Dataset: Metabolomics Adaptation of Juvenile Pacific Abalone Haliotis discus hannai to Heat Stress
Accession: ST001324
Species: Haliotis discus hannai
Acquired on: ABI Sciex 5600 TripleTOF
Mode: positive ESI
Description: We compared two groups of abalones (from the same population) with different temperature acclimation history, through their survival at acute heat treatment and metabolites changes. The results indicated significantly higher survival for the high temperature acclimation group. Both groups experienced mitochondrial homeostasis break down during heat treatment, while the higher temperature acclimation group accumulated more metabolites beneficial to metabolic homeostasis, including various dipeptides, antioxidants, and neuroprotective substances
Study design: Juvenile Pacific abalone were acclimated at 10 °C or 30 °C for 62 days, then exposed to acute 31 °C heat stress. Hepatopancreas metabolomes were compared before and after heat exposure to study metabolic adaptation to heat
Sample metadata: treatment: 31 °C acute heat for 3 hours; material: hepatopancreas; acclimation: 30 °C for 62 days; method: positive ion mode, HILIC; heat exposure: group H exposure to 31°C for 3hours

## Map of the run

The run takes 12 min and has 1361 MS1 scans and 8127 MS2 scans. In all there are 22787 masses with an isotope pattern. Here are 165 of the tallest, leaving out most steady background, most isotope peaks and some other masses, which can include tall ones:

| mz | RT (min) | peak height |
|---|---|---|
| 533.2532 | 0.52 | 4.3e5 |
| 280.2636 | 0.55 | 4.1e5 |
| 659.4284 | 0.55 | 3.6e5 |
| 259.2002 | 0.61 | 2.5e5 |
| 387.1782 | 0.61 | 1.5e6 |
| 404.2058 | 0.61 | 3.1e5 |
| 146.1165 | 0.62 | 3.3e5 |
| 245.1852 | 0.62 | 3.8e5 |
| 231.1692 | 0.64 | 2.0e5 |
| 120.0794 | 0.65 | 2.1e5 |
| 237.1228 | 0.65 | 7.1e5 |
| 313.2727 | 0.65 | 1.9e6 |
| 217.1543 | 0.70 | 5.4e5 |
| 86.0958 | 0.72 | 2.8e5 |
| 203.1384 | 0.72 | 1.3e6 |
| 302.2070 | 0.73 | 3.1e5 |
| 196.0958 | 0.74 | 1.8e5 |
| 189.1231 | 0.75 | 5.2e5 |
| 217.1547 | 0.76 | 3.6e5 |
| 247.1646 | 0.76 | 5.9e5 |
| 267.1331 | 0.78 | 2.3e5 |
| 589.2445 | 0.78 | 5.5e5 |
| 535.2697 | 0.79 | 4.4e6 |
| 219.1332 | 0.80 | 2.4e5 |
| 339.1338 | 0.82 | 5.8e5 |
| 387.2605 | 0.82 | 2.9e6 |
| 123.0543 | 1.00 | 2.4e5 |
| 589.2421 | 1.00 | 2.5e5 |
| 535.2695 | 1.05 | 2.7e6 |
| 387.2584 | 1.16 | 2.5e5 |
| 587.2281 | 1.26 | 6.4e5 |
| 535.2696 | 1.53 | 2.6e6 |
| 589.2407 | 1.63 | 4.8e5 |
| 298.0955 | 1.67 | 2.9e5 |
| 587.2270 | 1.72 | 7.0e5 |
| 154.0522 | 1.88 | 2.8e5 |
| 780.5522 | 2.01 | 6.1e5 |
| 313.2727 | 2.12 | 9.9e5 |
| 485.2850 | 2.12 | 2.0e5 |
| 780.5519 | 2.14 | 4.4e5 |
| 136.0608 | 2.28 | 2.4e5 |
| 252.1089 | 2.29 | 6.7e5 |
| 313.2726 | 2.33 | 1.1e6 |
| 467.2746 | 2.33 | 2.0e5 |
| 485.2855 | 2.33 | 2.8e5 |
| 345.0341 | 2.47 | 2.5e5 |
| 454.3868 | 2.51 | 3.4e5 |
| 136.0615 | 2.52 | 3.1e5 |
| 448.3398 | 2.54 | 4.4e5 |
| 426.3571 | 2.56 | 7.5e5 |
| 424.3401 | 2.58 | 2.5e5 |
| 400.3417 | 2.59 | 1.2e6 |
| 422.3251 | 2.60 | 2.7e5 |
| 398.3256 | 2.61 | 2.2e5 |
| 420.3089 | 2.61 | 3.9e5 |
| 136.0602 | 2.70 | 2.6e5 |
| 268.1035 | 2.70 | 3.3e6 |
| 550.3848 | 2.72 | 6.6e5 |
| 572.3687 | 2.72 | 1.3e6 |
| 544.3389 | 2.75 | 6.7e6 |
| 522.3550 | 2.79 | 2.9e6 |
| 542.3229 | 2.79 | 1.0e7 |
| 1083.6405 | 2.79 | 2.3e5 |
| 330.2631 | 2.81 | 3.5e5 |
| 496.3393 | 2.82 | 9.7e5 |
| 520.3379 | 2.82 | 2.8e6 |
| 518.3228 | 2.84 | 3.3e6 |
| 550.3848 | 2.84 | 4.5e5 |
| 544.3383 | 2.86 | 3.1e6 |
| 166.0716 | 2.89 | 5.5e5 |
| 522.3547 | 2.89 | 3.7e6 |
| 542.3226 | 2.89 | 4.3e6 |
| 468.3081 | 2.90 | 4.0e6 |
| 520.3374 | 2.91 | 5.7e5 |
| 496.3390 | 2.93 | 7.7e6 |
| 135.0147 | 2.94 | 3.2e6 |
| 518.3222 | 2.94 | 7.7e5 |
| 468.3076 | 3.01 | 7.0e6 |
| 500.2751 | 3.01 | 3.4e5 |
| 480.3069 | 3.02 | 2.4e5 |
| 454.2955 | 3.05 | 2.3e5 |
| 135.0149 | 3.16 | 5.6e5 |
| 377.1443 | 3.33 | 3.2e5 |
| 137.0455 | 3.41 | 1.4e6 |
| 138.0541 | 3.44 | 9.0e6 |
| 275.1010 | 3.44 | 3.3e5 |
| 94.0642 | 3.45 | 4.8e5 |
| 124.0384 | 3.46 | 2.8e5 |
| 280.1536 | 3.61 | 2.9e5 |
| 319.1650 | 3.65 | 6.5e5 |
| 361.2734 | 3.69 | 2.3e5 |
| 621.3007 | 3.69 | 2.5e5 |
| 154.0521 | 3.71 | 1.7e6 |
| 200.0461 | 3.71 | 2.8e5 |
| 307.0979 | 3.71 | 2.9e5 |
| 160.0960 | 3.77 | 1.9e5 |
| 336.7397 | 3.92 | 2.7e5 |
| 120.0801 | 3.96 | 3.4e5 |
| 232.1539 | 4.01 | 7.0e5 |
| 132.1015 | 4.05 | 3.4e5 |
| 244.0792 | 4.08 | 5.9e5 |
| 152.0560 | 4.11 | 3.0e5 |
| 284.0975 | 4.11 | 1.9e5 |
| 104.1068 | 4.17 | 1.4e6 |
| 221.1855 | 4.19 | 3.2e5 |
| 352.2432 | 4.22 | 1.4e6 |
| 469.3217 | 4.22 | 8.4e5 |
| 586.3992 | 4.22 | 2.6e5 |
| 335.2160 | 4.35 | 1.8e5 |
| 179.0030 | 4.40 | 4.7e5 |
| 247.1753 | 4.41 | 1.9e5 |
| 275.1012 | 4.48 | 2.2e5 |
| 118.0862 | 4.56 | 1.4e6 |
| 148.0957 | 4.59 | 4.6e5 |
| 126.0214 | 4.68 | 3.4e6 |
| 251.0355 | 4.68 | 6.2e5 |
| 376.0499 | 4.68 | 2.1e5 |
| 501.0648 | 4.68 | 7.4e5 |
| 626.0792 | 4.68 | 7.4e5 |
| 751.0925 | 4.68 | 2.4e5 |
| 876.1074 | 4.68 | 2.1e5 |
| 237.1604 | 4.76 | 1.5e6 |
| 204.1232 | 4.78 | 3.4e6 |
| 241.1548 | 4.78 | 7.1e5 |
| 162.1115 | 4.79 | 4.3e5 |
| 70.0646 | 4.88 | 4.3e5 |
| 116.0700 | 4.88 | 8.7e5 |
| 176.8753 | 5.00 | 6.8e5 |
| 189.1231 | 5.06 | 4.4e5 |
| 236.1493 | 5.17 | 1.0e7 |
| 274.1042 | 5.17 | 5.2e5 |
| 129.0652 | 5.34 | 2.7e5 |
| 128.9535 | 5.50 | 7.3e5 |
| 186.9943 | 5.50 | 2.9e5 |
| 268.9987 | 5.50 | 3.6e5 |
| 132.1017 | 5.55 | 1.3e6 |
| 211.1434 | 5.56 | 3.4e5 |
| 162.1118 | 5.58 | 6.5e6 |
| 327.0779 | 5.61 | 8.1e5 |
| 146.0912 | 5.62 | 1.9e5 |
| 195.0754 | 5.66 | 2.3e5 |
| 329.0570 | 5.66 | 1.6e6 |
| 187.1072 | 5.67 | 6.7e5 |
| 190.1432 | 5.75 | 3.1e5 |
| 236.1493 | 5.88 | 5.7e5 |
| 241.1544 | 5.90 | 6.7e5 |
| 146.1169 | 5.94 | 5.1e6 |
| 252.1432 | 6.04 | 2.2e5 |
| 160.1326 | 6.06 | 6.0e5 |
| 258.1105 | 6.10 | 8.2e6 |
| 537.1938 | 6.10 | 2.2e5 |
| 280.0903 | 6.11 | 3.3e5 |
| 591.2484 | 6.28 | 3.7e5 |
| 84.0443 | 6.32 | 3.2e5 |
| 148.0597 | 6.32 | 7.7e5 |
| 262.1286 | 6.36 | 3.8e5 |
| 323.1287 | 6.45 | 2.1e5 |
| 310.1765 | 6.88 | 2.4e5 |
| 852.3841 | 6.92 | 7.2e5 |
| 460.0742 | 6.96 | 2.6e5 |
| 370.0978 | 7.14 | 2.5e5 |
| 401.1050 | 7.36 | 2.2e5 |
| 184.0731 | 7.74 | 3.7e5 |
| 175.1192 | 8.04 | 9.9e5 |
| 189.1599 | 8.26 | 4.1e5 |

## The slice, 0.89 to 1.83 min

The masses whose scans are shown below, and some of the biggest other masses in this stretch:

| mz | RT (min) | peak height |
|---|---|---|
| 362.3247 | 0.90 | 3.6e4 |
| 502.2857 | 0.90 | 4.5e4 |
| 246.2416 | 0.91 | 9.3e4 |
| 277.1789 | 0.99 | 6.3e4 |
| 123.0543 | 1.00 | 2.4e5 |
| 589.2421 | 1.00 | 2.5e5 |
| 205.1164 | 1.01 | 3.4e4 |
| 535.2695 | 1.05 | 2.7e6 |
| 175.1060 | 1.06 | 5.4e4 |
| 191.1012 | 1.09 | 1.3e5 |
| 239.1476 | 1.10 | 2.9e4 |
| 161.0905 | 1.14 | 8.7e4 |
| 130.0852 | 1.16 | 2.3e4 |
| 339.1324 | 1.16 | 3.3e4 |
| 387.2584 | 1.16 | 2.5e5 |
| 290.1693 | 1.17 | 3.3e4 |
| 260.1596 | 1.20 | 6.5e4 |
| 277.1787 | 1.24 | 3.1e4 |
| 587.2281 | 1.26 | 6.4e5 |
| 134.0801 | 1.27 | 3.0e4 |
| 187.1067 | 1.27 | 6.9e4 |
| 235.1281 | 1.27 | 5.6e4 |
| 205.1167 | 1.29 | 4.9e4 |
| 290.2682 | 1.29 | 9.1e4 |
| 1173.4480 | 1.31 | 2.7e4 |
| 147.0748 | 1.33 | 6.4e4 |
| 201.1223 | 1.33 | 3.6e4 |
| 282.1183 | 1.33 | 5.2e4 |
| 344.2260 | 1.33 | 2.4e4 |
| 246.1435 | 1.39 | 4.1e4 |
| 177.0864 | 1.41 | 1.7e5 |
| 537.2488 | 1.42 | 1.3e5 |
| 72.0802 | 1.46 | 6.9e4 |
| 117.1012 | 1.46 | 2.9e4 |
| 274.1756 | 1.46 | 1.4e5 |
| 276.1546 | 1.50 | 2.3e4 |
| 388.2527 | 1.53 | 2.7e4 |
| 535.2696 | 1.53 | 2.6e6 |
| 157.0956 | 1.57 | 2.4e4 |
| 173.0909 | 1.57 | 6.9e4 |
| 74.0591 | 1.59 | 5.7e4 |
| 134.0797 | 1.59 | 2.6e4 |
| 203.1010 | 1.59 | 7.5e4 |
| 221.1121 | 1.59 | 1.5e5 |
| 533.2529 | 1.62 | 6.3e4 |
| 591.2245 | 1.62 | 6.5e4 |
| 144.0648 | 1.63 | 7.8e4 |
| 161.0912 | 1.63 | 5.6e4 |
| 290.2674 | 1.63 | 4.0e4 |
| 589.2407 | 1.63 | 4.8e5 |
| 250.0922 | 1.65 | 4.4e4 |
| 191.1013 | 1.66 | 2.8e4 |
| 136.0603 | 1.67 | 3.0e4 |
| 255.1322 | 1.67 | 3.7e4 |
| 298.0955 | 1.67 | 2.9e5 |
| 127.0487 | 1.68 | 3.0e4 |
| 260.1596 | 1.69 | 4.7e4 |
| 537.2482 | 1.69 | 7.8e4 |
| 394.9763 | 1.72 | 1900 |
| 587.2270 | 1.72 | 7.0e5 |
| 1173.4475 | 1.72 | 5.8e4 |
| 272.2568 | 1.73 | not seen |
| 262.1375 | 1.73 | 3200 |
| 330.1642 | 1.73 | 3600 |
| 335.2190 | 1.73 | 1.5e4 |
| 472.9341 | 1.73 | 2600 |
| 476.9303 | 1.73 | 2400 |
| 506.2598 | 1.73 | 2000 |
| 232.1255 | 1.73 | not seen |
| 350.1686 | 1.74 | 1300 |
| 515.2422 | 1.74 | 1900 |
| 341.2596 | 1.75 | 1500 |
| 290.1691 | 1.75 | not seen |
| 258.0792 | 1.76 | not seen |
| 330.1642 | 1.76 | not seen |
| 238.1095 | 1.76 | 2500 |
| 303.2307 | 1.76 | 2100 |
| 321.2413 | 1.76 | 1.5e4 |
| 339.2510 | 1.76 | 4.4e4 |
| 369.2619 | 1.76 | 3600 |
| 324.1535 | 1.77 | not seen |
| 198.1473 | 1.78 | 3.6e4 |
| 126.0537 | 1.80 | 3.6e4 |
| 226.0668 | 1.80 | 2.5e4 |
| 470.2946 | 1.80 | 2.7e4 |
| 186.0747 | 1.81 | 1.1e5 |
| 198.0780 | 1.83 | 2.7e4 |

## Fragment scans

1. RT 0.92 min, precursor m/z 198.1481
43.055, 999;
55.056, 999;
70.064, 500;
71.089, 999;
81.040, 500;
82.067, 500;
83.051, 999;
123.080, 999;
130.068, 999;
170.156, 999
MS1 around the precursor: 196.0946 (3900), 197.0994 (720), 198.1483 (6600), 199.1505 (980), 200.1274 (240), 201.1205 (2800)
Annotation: Ion formula probably C11H20NO2+. Some main peaks are unassigned, so the spectrum may be mixed.

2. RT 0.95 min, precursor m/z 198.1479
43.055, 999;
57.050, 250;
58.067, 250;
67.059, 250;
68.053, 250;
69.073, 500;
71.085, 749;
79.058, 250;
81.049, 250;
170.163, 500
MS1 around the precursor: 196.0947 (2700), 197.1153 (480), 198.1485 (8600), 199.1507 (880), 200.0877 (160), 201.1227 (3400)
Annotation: Ion formula probably C11H20NO2+. Some main peaks are unassigned, so the spectrum may be mixed.

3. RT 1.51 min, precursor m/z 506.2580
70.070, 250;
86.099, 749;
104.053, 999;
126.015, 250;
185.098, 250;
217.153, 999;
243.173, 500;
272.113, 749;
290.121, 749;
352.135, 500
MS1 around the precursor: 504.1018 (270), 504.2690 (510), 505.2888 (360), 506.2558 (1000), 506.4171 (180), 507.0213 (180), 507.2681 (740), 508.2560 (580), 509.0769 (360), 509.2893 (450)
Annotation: Low-mass fragments fit 86.099 C5H12N+. Formula: undetermined. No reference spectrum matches.

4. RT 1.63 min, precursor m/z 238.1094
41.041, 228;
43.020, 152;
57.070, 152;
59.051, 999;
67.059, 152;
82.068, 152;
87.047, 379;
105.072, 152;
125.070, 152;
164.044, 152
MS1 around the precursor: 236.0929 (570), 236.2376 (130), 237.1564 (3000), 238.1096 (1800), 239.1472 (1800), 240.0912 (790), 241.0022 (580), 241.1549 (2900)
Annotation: Low-mass fragments fit 59.051 C3H7O+, 57.070 C4H9+. Formula: undetermined. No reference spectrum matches.

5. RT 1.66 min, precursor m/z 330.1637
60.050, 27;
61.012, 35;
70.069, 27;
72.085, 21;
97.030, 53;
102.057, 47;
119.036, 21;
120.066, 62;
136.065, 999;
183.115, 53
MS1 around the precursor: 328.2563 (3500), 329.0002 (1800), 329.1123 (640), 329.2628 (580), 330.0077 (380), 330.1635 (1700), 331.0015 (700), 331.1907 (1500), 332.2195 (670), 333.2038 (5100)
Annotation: Low-mass fragments fit 120.066 C4H10NO3+. Formula candidates: C14H24N3O6+ 0.11. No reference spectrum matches.

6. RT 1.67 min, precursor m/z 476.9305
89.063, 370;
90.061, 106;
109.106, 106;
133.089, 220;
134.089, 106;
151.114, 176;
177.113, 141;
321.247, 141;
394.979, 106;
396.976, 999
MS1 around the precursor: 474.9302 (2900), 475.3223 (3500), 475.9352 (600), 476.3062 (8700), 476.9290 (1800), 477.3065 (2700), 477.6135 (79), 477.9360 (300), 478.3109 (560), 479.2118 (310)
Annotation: Low-mass fragments fit 151.114 C10H15O+. Formula: undetermined. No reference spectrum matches. The spectrum may be mixed.

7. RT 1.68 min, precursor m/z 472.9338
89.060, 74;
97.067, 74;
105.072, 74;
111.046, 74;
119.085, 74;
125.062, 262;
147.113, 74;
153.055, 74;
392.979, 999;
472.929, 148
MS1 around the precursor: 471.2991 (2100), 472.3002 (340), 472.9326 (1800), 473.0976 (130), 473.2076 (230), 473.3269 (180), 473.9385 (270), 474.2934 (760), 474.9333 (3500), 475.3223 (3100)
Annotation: Low-mass fragments fit 147.113 C6H15N2O2+, 125.062 C7H9O2+, 89.060 C4H9O2+. Formula: undetermined. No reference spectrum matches.

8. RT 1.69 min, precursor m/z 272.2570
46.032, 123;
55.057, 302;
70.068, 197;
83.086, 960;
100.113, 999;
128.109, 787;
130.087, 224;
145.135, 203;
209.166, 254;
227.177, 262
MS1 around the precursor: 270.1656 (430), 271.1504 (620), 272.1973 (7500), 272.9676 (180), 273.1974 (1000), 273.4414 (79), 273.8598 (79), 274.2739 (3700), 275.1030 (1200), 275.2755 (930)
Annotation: Likely formula C16H33NO2 ([M+H]+, ion C16H34NO2+). Confidence 0.88.
Peaks: 130.087 C6H12NO2+; 128.109 C7H14NO+; 100.113 C6H14N+; 83.086 C6H11+

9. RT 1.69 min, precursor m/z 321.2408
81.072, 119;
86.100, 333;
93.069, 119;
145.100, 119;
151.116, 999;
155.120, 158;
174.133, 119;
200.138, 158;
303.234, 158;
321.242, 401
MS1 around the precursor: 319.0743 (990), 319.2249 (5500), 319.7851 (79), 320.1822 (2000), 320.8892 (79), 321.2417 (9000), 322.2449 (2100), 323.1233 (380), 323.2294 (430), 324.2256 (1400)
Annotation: Ion formula probably C20H33O3+. Some main peaks are unassigned, so the spectrum may be mixed.

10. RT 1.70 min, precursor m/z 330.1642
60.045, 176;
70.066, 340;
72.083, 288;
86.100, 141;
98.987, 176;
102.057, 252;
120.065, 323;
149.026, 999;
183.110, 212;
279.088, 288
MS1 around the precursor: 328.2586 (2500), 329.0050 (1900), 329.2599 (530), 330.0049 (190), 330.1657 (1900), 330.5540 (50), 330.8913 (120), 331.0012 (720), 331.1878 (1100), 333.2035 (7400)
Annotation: Ion formula probably C14H24N3O6+. The call may need more than this one scan. Confidence 0.63.
Peaks: 149.026 C8H5O3+; 120.065 C4H10NO3+; 102.057 C4H8NO2+; 72.083 C4H10N+; 70.066 C4H8N+; 60.045 C2H6NO+

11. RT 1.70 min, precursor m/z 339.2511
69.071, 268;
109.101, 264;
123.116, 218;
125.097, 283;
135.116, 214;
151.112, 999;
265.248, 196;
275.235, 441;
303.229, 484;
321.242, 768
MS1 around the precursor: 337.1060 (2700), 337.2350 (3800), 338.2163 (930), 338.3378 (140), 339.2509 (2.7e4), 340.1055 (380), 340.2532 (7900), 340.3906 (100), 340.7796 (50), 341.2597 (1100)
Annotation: Likely formula C20H34O4 ([M+H]+, ion C20H35O4+). Confidence 0.77.
Peaks: 321.242 C20H33O3+; 151.112 C10H15O+; 125.097 C8H13O+; 123.116 C9H15+; 109.101 C8H13+; 69.071 C5H9+

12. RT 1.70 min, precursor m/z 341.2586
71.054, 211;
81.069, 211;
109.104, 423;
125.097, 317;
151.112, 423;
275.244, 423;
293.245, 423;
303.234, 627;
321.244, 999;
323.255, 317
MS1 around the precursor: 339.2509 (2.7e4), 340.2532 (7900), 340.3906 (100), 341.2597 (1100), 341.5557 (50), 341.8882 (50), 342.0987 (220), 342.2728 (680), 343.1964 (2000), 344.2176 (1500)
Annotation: Ion formula probably C20H35O4+. The selected precursor is its M+2 isotope peak.

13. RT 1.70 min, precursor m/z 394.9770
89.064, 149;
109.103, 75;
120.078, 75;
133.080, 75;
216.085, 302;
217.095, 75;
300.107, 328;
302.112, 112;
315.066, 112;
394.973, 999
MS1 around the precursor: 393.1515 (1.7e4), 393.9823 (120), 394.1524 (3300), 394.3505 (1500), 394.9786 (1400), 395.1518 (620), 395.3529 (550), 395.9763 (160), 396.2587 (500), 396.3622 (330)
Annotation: Low-mass fragments fit 109.103 C8H13+. Formula: undetermined. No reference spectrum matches.

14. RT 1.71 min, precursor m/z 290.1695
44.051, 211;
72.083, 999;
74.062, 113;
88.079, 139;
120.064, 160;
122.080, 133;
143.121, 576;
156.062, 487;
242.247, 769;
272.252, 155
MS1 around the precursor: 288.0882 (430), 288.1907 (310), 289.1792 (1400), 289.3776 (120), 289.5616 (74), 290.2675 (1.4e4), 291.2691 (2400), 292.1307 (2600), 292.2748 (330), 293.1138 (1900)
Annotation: Likely formula C12H23N3O5 ([M+H]+, ion C12H24N3O5+).

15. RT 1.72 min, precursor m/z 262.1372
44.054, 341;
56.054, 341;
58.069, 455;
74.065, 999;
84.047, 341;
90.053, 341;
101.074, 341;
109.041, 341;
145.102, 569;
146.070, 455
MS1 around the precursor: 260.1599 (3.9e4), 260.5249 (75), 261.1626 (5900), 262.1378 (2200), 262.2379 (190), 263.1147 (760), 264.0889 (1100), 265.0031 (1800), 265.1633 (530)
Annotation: Formula: undetermined. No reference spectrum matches.

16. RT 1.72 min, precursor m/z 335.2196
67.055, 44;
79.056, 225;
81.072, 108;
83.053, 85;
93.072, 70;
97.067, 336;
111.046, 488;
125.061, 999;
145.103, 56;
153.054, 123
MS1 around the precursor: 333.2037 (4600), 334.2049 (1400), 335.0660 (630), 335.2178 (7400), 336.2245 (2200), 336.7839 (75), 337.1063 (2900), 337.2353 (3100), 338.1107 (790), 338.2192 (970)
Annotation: The ion is C20H31O4+. Confidence 1.00.
Peaks: 145.103 C11H13+; 125.061 C7H9O2+; 111.046 C6H7O2+; 93.072 C7H9+; 81.072 C6H9+; 79.056 C6H7+; 67.055 C5H7+

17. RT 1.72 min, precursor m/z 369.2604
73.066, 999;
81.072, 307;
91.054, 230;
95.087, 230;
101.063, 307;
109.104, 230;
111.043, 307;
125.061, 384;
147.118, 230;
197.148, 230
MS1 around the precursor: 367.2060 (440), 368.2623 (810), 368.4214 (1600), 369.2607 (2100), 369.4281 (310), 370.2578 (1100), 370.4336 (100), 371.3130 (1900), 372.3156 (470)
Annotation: Low-mass fragments fit 95.087 C7H11+, 81.072 C6H9+. Formula: undetermined. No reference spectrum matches.

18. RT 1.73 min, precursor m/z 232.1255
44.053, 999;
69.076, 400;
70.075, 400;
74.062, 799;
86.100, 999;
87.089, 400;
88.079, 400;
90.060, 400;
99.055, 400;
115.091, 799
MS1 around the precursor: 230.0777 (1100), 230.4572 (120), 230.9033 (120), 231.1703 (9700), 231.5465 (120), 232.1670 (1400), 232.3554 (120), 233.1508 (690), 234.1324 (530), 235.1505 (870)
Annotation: Precursor loses C6H10O5 to 70.075. Formula: undetermined. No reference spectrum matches.

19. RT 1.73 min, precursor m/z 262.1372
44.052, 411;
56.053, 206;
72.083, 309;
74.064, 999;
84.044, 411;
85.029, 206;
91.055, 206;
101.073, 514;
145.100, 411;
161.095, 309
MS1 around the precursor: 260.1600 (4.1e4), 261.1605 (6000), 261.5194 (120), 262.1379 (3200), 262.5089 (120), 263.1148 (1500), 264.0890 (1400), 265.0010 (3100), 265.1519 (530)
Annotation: Low-mass fragments fit 101.073 C4H9N2O+, 91.055 C7H7+, 72.083 C4H10N+. Formula: undetermined. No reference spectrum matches.

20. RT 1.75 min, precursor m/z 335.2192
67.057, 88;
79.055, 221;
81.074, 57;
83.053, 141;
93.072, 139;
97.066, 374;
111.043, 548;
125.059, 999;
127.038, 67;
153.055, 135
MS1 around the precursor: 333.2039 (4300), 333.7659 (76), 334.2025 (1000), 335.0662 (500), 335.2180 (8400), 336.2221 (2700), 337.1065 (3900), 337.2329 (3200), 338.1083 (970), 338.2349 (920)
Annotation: The ion is C20H31O4+. Confidence 1.00.
Peaks: 153.055 C8H9O3+; 125.059 C7H9O2+; 97.066 C6H9O+; 93.072 C7H9+; 79.055 C6H7+

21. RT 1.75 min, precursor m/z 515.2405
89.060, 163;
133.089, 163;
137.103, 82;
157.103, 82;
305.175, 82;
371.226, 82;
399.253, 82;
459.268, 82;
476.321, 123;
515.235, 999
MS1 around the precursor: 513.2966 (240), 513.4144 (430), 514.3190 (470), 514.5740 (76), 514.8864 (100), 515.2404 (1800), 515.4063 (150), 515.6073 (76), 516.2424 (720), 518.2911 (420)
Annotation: Low-mass fragments fit 157.103 C12H13+, 89.060 C4H9O2+. Formula: undetermined. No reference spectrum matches.

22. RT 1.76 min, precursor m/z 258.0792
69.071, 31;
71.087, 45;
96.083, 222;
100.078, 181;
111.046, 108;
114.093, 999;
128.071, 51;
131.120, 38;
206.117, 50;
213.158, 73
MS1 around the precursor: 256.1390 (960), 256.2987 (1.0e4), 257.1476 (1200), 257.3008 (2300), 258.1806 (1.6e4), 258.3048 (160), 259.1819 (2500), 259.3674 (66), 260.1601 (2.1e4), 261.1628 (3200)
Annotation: Low-mass fragments fit 114.093 C6H12NO+, 96.083 C6H10N+. Formula candidates: C11H16NO4S+ 0.25. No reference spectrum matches.

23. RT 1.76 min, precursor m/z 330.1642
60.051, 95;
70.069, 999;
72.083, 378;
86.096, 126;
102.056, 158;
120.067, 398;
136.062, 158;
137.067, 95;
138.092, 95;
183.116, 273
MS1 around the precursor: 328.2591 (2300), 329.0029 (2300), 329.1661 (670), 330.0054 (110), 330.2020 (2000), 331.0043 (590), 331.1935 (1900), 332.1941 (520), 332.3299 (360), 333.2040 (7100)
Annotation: Low-mass fragments fit 102.056 C4H8NO2+, 86.096 C5H12N+, 72.083 C4H10N+. Formula: undetermined. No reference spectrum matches.

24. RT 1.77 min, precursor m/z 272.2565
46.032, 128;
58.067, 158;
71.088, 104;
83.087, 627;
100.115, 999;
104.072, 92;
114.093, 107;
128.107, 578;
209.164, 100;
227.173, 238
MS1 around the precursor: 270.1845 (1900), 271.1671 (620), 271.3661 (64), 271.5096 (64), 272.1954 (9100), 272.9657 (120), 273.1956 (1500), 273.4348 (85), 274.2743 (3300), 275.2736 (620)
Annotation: Likely formula C16H33NO2 ([M+H]+, ion C16H34NO2+).

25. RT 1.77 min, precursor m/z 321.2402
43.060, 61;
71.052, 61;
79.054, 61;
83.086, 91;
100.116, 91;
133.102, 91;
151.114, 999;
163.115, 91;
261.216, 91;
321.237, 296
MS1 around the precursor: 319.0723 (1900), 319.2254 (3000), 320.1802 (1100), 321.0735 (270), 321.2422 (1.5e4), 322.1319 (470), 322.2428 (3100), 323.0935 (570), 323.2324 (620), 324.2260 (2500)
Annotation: Elutes with scan 11, and together they fit one molecule, C20H34O4, as [M+H]+ there and [M+H-H2O]+ here. So this ion is probably C20H33O3+.
Peaks: 163.115 C11H15O+; 151.114 C10H15O+; 133.102 C10H13+; 83.086 C6H11+; 79.054 C6H7+

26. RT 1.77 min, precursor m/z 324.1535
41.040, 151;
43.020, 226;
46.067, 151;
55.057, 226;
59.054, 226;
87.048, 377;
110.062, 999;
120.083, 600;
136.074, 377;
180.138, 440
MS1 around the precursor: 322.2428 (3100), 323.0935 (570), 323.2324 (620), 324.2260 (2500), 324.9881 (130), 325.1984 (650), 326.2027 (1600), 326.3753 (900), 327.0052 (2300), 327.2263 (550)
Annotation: Low-mass fragments fit 120.083 C8H10N+, 46.067 C2H8N+, 41.040 C3H5+. Formula candidates: C15H22N3O5+ 0.28. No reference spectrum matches.

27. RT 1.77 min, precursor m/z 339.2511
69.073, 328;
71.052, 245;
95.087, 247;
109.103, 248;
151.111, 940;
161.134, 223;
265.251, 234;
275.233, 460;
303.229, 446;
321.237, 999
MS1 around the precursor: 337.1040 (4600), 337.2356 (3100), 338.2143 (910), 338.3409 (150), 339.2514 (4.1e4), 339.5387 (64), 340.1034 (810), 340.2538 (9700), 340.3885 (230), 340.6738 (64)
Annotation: The ion is C20H35O4+. This scan alone may not settle the call.

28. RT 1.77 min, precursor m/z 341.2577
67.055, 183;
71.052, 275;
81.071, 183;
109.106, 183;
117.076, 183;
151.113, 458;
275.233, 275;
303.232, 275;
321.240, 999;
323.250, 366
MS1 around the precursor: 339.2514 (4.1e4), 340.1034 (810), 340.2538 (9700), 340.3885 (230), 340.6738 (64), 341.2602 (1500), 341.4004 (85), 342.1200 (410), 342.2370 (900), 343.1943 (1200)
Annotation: Ion formula probably C20H35O4+. The selected precursor is its M+2 isotope peak.

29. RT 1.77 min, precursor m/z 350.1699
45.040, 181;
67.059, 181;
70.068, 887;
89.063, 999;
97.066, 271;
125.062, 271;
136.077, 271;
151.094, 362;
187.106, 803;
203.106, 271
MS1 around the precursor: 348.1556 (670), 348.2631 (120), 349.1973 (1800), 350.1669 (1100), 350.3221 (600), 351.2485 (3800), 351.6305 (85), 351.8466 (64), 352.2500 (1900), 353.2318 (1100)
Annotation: Formula: undetermined. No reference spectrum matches.

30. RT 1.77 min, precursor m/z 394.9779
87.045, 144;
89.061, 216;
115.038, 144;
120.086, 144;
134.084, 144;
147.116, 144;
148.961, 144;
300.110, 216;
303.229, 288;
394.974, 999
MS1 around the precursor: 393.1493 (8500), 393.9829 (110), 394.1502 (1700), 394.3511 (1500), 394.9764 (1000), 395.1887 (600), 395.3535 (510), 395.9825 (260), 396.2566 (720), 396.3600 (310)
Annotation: Low-mass fragments fit 89.061 C4H9O2+, 87.045 C4H7O2+. Formula: undetermined. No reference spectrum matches. The spectrum may be mixed.

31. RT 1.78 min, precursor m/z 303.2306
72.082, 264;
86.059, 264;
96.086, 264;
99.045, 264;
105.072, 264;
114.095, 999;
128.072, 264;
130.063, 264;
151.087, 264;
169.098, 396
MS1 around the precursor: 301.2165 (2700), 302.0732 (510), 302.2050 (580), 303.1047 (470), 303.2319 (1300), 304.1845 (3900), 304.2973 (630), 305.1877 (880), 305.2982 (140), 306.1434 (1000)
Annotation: Ion formula probably C20H31O2+. Another ion of the same compound would help confirm this. Some main peaks are unassigned, so the spectrum may be mixed.

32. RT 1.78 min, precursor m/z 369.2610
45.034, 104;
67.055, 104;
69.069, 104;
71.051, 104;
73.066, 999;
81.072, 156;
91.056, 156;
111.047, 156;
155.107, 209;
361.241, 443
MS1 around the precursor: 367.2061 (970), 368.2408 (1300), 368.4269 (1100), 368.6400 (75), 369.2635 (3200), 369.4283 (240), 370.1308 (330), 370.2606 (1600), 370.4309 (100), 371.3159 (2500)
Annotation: Low-mass fragments fit 81.072 C6H9+, 71.051 C4H7O+, 69.069 C5H9+, 67.055 C5H7+, 45.034 C2H5O+. Formula: undetermined. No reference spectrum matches.

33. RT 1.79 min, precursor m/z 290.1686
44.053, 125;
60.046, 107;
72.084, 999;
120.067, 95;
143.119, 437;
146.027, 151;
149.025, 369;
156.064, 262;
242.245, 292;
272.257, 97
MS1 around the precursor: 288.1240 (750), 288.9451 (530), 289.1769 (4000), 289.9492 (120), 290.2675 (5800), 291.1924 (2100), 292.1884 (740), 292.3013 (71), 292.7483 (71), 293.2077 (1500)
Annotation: Likely formula C12H23N3O5 ([M+H]+, ion C12H24N3O5+). Some main peaks are unassigned, so the spectrum may be mixed.

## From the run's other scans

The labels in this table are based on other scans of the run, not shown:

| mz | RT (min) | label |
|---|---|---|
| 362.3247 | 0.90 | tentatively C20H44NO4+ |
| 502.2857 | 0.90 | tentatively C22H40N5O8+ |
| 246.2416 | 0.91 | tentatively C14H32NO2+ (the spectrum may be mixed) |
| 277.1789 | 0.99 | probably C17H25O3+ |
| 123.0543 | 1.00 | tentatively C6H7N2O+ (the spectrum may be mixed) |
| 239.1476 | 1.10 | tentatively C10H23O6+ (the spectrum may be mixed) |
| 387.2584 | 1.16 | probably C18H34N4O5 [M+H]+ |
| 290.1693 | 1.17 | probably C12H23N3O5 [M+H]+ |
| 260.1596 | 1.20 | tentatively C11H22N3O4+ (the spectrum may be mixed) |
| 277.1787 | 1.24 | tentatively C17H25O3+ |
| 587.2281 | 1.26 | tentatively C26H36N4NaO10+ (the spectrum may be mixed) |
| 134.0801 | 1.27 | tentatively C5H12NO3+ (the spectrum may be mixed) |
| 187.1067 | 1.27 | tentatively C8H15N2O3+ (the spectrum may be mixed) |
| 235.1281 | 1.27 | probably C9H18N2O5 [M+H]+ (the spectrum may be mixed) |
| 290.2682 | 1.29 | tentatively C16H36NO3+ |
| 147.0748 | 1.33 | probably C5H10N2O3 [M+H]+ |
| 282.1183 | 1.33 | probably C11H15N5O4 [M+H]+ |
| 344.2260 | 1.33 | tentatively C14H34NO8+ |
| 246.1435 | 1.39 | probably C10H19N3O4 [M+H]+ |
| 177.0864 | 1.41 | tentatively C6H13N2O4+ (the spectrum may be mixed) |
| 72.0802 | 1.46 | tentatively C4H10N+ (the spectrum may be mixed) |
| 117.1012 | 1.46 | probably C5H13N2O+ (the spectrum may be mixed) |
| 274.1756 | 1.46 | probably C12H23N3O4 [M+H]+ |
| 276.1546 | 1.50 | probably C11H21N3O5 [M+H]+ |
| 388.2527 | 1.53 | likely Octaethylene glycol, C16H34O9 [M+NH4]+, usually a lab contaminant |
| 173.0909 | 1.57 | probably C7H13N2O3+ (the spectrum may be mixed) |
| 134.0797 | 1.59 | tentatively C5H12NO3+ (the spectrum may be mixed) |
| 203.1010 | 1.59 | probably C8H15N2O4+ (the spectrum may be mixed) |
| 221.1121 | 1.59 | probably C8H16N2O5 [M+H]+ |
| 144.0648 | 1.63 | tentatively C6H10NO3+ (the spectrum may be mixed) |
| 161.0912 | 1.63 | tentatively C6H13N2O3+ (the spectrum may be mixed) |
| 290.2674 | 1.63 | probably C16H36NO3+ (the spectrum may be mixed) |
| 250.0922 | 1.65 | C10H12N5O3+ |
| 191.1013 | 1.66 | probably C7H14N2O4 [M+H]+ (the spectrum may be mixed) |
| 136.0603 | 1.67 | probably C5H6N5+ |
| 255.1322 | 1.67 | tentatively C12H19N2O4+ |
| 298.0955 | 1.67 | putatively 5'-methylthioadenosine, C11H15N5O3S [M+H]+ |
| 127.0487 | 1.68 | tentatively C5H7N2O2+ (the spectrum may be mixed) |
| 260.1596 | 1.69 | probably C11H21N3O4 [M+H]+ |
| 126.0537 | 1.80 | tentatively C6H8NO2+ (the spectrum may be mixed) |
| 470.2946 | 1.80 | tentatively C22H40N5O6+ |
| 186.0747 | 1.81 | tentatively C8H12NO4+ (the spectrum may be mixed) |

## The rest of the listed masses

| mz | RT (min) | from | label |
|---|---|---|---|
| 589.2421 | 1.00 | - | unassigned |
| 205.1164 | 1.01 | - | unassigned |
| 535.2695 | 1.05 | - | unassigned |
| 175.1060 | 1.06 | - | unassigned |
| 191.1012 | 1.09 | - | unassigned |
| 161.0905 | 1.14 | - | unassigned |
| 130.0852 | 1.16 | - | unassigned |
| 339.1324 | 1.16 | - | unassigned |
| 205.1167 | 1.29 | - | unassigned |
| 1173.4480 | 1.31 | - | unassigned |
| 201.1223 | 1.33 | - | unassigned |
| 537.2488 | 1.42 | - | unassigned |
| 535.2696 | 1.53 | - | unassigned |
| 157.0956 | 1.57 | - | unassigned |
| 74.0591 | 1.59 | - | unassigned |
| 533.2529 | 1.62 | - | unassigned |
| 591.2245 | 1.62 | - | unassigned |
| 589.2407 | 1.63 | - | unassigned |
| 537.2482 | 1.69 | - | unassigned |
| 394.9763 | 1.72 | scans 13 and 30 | unassigned |
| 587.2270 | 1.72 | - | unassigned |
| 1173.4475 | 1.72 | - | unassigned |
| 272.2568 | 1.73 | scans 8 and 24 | probably C16H33NO2 [M+H]+ (not in the survey scan, so doubtful) |
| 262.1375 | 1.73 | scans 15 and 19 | unassigned |
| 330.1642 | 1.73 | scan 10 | tentatively C14H24N3O6+ |
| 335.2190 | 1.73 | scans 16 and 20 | C20H31O4+ |
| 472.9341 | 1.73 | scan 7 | unassigned |
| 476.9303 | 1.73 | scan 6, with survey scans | probably an isotope peak of 474.9326 |
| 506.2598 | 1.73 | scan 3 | unassigned |
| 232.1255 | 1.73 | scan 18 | unassigned |
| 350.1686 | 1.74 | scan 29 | unassigned |
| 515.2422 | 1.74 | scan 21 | unassigned |
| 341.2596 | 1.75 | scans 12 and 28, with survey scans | probably an isotope peak of 339.2510 |
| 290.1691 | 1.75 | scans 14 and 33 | probably C12H23N3O5 [M+H]+ (not in the survey scan, so doubtful) |
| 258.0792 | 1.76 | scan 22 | unassigned |
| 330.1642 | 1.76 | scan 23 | unassigned |
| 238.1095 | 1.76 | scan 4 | unassigned |
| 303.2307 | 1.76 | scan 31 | tentatively C20H31O2+ (the spectrum may be mixed) |
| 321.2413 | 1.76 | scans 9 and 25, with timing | probably [M+H-H2O]+ of the molecule that gives 339.2510 (C20H34O4) |
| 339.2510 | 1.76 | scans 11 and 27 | probably C20H34O4 [M+H]+ |
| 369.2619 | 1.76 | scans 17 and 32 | unassigned |
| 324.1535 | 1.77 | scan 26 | unassigned |
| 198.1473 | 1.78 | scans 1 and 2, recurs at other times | tentatively C11H20NO2+ (the spectrum may be mixed) (perhaps background, or a peak's tail) |
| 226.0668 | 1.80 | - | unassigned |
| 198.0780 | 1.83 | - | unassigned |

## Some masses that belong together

- At 1.76 min, 2 masses probably come from one molecule, C20H34O4: 339.2510 [M+H]+ and 321.2413 [M+H-H2O]+.